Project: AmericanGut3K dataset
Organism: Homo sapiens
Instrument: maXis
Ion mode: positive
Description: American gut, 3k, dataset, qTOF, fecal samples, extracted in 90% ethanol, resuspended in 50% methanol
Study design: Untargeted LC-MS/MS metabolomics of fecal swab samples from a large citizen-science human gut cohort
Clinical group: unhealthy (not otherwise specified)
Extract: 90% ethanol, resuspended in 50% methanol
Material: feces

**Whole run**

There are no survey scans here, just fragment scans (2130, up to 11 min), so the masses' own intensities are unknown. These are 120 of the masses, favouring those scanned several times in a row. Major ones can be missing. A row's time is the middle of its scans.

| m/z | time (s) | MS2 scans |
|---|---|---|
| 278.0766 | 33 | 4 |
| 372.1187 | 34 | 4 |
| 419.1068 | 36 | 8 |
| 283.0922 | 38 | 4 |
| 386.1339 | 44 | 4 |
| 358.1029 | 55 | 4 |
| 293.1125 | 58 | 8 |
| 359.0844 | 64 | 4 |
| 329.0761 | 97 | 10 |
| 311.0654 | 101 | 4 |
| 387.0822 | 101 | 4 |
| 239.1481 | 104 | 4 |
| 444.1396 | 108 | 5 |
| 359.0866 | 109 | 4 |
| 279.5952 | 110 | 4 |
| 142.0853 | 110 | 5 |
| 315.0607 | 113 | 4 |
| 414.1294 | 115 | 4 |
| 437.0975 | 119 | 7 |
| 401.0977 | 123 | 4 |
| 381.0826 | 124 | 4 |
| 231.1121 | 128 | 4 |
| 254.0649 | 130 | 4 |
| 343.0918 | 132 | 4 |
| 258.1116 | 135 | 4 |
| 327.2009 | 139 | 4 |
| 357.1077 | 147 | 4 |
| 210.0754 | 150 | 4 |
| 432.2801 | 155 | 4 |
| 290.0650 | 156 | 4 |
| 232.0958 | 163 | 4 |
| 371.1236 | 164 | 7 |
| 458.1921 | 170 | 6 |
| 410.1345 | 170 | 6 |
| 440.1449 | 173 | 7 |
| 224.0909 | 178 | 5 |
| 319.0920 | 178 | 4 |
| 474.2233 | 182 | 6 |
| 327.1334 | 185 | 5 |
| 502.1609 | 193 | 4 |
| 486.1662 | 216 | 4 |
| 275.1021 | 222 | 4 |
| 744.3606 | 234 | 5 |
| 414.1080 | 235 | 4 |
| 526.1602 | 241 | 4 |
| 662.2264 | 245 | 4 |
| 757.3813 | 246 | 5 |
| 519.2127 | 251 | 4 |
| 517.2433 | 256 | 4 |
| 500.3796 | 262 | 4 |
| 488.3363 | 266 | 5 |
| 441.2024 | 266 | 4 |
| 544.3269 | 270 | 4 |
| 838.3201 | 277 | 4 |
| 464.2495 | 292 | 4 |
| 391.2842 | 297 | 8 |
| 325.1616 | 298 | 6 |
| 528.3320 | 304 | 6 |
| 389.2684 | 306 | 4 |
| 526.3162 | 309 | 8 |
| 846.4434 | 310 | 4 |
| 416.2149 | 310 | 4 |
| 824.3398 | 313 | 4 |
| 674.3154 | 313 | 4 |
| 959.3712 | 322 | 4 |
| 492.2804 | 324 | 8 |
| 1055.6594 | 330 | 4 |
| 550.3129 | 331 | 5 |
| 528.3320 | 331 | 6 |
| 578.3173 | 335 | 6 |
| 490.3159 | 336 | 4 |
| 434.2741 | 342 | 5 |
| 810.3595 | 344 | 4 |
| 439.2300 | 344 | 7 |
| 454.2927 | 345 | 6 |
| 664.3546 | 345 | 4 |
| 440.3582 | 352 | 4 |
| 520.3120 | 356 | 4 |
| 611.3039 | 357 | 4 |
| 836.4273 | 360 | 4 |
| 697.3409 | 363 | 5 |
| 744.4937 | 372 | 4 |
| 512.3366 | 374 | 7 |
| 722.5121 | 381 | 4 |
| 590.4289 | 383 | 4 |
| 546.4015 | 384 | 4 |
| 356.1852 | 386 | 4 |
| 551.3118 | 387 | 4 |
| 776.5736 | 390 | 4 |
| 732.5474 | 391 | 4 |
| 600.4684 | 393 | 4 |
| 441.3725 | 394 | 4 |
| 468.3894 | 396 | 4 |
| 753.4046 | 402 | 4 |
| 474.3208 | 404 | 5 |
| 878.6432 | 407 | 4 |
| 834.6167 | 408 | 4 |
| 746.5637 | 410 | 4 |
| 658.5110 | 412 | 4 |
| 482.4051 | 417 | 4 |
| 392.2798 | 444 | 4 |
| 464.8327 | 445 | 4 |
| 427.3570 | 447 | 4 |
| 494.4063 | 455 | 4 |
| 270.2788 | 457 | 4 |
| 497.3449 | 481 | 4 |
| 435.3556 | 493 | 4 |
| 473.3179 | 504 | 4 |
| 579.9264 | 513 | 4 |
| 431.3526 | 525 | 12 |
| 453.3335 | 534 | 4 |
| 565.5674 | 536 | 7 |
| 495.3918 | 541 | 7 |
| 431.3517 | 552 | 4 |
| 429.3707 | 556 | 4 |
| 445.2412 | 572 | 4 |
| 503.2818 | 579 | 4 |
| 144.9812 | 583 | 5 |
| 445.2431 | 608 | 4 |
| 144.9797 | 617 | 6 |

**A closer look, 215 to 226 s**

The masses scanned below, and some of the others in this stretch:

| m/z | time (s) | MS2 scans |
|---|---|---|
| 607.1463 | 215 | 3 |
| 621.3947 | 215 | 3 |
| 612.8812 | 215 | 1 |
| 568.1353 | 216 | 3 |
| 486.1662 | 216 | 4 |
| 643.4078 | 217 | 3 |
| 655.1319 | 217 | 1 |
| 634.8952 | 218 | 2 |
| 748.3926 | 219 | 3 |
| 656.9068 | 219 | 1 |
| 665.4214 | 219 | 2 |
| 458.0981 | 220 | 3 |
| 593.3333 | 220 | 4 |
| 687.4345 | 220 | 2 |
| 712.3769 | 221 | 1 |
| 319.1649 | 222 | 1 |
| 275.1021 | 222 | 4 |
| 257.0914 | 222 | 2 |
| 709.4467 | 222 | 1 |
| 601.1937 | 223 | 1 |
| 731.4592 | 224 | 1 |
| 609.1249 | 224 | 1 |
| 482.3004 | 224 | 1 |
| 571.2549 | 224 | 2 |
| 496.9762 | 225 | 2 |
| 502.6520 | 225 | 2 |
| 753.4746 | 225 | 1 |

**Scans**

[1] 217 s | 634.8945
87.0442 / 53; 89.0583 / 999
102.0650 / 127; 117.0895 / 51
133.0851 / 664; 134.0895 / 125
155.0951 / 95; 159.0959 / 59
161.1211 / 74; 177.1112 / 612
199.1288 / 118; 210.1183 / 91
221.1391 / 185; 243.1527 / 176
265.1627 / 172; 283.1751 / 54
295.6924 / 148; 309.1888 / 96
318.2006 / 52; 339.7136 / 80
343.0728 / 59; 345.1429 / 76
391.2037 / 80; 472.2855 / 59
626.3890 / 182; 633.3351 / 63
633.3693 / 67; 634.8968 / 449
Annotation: By mass alone: 102.0650 C3H8N3O+, 87.0442 C4H7O2+.

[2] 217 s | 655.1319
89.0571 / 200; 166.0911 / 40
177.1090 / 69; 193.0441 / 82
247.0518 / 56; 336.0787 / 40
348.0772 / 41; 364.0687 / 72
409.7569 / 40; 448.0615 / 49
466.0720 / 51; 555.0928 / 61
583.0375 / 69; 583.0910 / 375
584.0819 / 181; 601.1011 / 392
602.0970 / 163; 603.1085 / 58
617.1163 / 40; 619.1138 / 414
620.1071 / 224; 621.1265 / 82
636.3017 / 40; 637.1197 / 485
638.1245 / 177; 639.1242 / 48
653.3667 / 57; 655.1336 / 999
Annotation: Neutral losses: H2O to 637.1197, 3 H2O to 601.1011.

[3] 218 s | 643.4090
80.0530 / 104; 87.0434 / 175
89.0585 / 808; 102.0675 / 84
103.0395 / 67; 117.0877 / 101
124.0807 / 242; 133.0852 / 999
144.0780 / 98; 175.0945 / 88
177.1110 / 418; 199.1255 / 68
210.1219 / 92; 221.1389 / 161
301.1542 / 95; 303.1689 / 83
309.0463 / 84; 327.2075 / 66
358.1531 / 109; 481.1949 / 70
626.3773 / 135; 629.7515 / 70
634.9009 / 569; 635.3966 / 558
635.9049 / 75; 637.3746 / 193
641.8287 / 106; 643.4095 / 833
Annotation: By mass alone: 103.0395 C4H7O3+, 89.0585 C4H9O2+, 87.0434 C4H7O2+.

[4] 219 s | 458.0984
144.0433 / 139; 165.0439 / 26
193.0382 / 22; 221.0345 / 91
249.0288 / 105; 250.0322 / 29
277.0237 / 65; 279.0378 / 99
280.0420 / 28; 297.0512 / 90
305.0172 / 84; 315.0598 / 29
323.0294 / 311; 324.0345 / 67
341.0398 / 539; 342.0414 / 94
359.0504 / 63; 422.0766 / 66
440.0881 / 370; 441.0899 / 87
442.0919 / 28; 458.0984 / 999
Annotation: Best ion formula, uncertain: C22H18ClN5NaO3+. This ion alone may not settle the call.
Peak formulas, by exact mass:
  144.0433: C9H6NO+
  315.0598: C13H13ClN4NaO2+ (C9H5NO lost)
  323.0294: C14H9ClN4NaO2+ (C8H9NO lost)
  341.0398: C14H11ClN4NaO3+ (C8H7N lost)
  440.0881: C22H16ClN5NaO2+ (H2O lost)
  458.0984: precursor

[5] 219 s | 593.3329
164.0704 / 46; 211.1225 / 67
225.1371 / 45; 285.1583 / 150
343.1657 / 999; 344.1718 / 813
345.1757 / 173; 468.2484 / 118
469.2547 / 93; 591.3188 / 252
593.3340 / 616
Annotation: Ion C33H45N4O6+, likely [M+H]+ of C33H44N4O6; structure open. Likely class: Tetrapyrroles and derivatives.
Chance of each structure for C33H44N4O6 [M+H]+:
  12% CCC1=C(C)C(=O)NC1CC1=NC(=Cc2[nH]c(CC3NC(=O)C(CC)C3C)c(C)c2CCC(=O)O)C(CCC(=O)O)=C1C (in silico)
  4% CCC=C(C)C(Cc1[nH]c(C=C2N=C(CC3NC(=O)C(C)=C3CC)C(C)=C2CCC(=O)O)c(CCC(=O)O)c1C)NC=O
  84% not listed
Peak formulas, by exact mass:
  164.0704: C9H10NO2+
  211.1225: C14H15N2+
  225.1371: C15H17N2+
  285.1583: C17H21N2O2+
  343.1657: C19H23N2O4+
  344.1718: C19H24N2O4+•
  468.2484: C26H34N3O5+ (C7H11NO lost)
  469.2547: C28H37O6+ (C5H8N4 lost)
  593.3340: precursor

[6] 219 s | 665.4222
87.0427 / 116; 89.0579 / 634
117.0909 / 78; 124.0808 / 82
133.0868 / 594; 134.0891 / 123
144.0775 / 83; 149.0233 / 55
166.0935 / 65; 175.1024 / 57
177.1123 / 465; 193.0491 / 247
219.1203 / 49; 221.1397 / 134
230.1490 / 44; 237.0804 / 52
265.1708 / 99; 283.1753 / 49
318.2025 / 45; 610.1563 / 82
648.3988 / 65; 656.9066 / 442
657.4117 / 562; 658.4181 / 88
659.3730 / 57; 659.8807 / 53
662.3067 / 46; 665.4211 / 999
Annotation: Best ion formula, uncertain: C32H66KO11+. This scan alone may not settle the call.

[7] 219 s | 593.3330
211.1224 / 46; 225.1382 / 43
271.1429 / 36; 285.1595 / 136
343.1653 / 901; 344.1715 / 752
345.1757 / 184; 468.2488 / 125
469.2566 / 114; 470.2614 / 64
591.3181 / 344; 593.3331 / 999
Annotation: Ion C33H45N4O6+, likely [M+H]+ of C33H44N4O6; structure open. Likely class: Tetrapyrroles and derivatives.
Chance of each structure for C33H44N4O6 [M+H]+:
  12% CCC1=C(C)C(=O)NC1CC1=NC(=Cc2[nH]c(CC3NC(=O)C(CC)C3C)c(C)c2CCC(=O)O)C(CCC(=O)O)=C1C (in silico)
  4% CCC=C(C)C(Cc1[nH]c(C=C2N=C(CC3NC(=O)C(C)=C3CC)C(C)=C2CCC(=O)O)c(CCC(=O)O)c1C)NC=O
  84% not listed
Peak formulas, by exact mass:
  211.1224: C14H15N2+
  225.1382: C15H17N2+
  271.1429: C16H19N2O2+
  285.1595: C17H21N2O2+
  343.1653: C19H23N2O4+
  344.1715: C19H24N2O4+•
  468.2488: C26H34N3O5+ (C7H11NO lost)
  469.2566: C28H37O6+ (C5H8N4 lost)
  470.2614: C26H36N3O5+ (C7H9NO lost)
  593.3331: precursor

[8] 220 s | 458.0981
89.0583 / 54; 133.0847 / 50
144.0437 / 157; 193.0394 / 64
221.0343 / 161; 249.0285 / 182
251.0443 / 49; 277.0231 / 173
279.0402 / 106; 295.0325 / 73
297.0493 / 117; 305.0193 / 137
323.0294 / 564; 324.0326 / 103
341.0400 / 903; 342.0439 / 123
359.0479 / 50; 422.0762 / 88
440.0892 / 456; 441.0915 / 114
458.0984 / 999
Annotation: Ranked ion formulas (unconfirmed): C24H16N3O7+ 0.51; C18H18F2N3O9+ 0.21; C21H17FN3O8+ 0.20. Top candidate: [M+H]+ of C24H15N3O7. If C24H16N3O7+: peaks explained: 440.0892 C24H14N3O6+, 341.0400 C16H9N2O7+, 297.0493 C15H9N2O5+, 144.0437 C9H6NO+.

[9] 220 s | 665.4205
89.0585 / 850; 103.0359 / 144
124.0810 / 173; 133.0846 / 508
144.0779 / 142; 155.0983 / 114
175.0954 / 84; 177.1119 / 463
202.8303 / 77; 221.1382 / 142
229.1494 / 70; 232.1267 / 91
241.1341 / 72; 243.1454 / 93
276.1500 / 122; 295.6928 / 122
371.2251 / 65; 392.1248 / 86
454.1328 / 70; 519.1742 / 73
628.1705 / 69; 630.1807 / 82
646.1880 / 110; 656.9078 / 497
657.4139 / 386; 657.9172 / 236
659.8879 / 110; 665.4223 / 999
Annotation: Best ion formula, uncertain: C32H66KO11+. This scan alone may not settle the call.

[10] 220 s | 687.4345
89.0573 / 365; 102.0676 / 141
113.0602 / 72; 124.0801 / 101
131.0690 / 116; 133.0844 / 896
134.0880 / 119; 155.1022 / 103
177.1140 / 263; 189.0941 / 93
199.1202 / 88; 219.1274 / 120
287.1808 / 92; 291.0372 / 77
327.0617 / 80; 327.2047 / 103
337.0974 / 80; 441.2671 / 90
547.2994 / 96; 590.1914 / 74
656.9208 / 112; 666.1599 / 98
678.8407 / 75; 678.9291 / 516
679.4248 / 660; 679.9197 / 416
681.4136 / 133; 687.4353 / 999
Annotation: By mass alone: 113.0602 C6H9O2+.

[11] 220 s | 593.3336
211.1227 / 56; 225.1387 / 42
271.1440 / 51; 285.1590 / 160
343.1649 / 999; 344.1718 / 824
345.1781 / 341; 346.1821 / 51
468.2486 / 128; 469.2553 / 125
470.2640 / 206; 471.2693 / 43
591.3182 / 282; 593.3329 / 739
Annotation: Ion C33H45N4O6+, likely [M+H]+ of C33H44N4O6; structure open. Likely class: Tetrapyrroles and derivatives.
Chance of each structure for C33H44N4O6 [M+H]+:
  12% CCC1=C(C)C(=O)NC1CC1=NC(=Cc2[nH]c(CC3NC(=O)C(CC)C3C)c(C)c2CCC(=O)O)C(CCC(=O)O)=C1C (in silico)
  4% CCC=C(C)C(Cc1[nH]c(C=C2N=C(CC3NC(=O)C(C)=C3CC)C(C)=C2CCC(=O)O)c(CCC(=O)O)c1C)NC=O
  84% not listed
Peak formulas, by exact mass:
  211.1227: C14H15N2+
  225.1387: C15H17N2+
  271.1440: C16H19N2O2+
  285.1590: C17H21N2O2+
  343.1649: C19H23N2O4+
  344.1718: C19H24N2O4+•
  468.2486: C26H34N3O5+ (C7H11NO lost)
  469.2553: C28H37O6+ (C5H8N4 lost)
  470.2640: C26H36N3O5+ (C7H9NO lost)
  593.3329: precursor

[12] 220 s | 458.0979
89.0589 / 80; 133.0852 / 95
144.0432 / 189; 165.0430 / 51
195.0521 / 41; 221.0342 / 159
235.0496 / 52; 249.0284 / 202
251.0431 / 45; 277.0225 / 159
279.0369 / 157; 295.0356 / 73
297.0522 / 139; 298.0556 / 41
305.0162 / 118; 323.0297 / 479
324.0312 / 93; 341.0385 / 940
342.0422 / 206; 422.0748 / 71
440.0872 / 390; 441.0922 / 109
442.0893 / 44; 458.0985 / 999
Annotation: Ranked ion formulas (unconfirmed): C24H16N3O7+ 0.48. Neutral losses: H2O to 440.0872. By mass alone: 89.0589 C4H9O2+.

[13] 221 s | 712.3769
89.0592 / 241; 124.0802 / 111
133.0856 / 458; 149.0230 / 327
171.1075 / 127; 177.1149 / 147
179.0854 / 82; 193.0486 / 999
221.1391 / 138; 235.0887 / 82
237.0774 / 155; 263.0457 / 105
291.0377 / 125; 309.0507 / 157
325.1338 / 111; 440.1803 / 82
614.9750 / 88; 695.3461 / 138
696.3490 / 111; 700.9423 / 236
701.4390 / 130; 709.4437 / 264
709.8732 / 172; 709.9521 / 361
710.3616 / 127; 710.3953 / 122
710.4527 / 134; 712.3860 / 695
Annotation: Neutral losses: NH3 to 695.3461. By mass alone: 89.0592 C4H9O2+.

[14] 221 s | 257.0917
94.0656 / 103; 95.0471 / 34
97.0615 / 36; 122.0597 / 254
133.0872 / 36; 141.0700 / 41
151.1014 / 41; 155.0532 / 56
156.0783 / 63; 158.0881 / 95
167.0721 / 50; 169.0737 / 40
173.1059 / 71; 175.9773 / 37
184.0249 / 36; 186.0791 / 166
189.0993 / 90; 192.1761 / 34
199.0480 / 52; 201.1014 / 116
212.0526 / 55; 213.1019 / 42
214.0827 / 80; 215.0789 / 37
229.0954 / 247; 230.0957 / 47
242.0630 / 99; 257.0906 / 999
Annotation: Ion C14H13N2O3+, likely [M+H]+ of C14H12N2O3; structure open.

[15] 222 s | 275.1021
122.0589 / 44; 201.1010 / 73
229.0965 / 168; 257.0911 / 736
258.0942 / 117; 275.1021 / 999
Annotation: The ion is C14H15N2O4+. Likely class: Pyridines and derivatives.
Peak formulas, by exact mass:
  122.0589: C7H8NO+ (C7H7NO3 lost)
  201.1010: C12H13N2O+ (C2H2O3 lost)
  229.0965: C13H13N2O2+ (CH2O2 lost)
  257.0911: C14H13N2O3+ (H2O lost)
  275.1021: precursor

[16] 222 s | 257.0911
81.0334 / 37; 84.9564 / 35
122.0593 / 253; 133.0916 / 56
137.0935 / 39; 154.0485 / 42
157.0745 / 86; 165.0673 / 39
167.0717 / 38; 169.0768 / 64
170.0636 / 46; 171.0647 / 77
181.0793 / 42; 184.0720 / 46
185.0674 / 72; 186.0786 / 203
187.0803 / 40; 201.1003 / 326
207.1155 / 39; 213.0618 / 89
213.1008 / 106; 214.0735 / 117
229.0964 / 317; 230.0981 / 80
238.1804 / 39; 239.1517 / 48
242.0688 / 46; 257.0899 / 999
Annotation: Best ion formula, uncertain: C14H13N2O3+. This scan alone may not settle the call.

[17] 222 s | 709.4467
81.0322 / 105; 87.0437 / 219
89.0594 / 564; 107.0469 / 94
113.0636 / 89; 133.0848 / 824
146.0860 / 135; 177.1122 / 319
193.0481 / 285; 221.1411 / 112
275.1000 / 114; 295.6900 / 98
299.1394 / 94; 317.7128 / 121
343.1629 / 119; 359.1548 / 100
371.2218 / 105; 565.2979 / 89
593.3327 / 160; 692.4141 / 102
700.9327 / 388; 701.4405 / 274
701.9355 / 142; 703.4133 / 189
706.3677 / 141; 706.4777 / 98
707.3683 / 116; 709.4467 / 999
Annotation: Best ion formula, uncertain: C34H65N2O13+. This ion alone may not settle the call.
Peak formulas, by exact mass:
  87.0437: C4H7O2+
  89.0594: C4H9O2+
  133.0848: C6H13O3+
  177.1122: C8H17O4+
  193.0481: C10H9O4+
  221.1411: C13H19NO2+•
  275.1000: C11H17NO7+•
  299.1394: C17H19N2O3+
  343.1629: C19H23N2O4+
  371.2218: C23H31O4+
  565.2979: C25H45N2O12+ (C9H20O lost)
  709.4467: precursor

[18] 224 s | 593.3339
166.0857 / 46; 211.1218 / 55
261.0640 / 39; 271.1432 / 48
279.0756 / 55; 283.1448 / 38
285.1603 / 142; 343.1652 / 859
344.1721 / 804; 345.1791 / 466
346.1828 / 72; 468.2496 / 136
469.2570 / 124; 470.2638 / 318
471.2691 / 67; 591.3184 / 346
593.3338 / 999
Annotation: Ion C33H45N4O6+, likely [M+H]+ of C33H44N4O6; structure open. Likely class: Tetrapyrroles and derivatives.
Chance of each structure for C33H44N4O6 [M+H]+:
  12% CCC1=C(C)C(=O)NC1CC1=NC(=Cc2[nH]c(CC3NC(=O)C(CC)C3C)c(C)c2CCC(=O)O)C(CCC(=O)O)=C1C (in silico)
  4% CCC=C(C)C(Cc1[nH]c(C=C2N=C(CC3NC(=O)C(C)=C3CC)C(C)=C2CCC(=O)O)c(CCC(=O)O)c1C)NC=O
  84% not listed
Peak formulas, by exact mass:
  166.0857: C9H12NO2+
  211.1218: C14H15N2+
  261.0640: C16H9N2O2+
  271.1432: C16H19N2O2+
  279.0756: C16H11N2O3+
  283.1448: C17H19N2O2+
  285.1603: C17H21N2O2+
  343.1652: C19H23N2O4+
  344.1721: C19H24N2O4+•
  345.1791: C19H25N2O4+
  469.2570: C28H37O6+ (C5H8N4 lost)
  470.2638: C26H36N3O5+ (C7H9NO lost)
  593.3338: precursor

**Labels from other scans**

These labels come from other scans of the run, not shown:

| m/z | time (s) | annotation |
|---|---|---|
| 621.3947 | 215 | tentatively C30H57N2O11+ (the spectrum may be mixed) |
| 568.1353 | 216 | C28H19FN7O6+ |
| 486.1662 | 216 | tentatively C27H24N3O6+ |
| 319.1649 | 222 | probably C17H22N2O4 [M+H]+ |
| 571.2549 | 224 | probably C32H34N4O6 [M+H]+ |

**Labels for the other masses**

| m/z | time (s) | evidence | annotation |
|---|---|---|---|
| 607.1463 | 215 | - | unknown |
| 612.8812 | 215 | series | probably an ethoxylated polymer, one of a series 44.026 Da apart in neutral mass |
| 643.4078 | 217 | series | probably an ethoxylated polymer, one of a series 44.026 Da apart in neutral mass |
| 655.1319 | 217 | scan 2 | unknown |
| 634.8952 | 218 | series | probably an ethoxylated polymer, one of a series 44.026 Da apart in neutral mass |
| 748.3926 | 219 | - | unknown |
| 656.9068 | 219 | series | probably an ethoxylated polymer, one of a series 44.026 Da apart in neutral mass |
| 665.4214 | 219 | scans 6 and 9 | tentatively C32H66KO11+, in a PEG-type series, so probably a contaminant |
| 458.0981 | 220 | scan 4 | tentatively C22H18ClN5NaO3+ |
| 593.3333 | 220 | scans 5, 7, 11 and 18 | probably C33H44N4O6 [M+H]+ |
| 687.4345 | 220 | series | probably an ethoxylated polymer, one of a series 44.026 Da apart in neutral mass |
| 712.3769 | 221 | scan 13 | unknown |
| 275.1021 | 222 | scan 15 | C14H15N2O4+ |
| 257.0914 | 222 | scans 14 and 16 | probably C14H12N2O3 [M+H]+ |
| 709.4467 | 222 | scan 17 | tentatively C34H65N2O13+ |
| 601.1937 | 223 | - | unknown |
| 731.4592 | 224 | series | probably an ethoxylated polymer, one of a series 44.026 Da apart in neutral mass |
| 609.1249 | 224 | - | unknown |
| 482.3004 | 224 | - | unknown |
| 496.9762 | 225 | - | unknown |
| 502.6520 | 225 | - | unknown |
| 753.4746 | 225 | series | probably an ethoxylated polymer, one of a series 44.026 Da apart in neutral mass |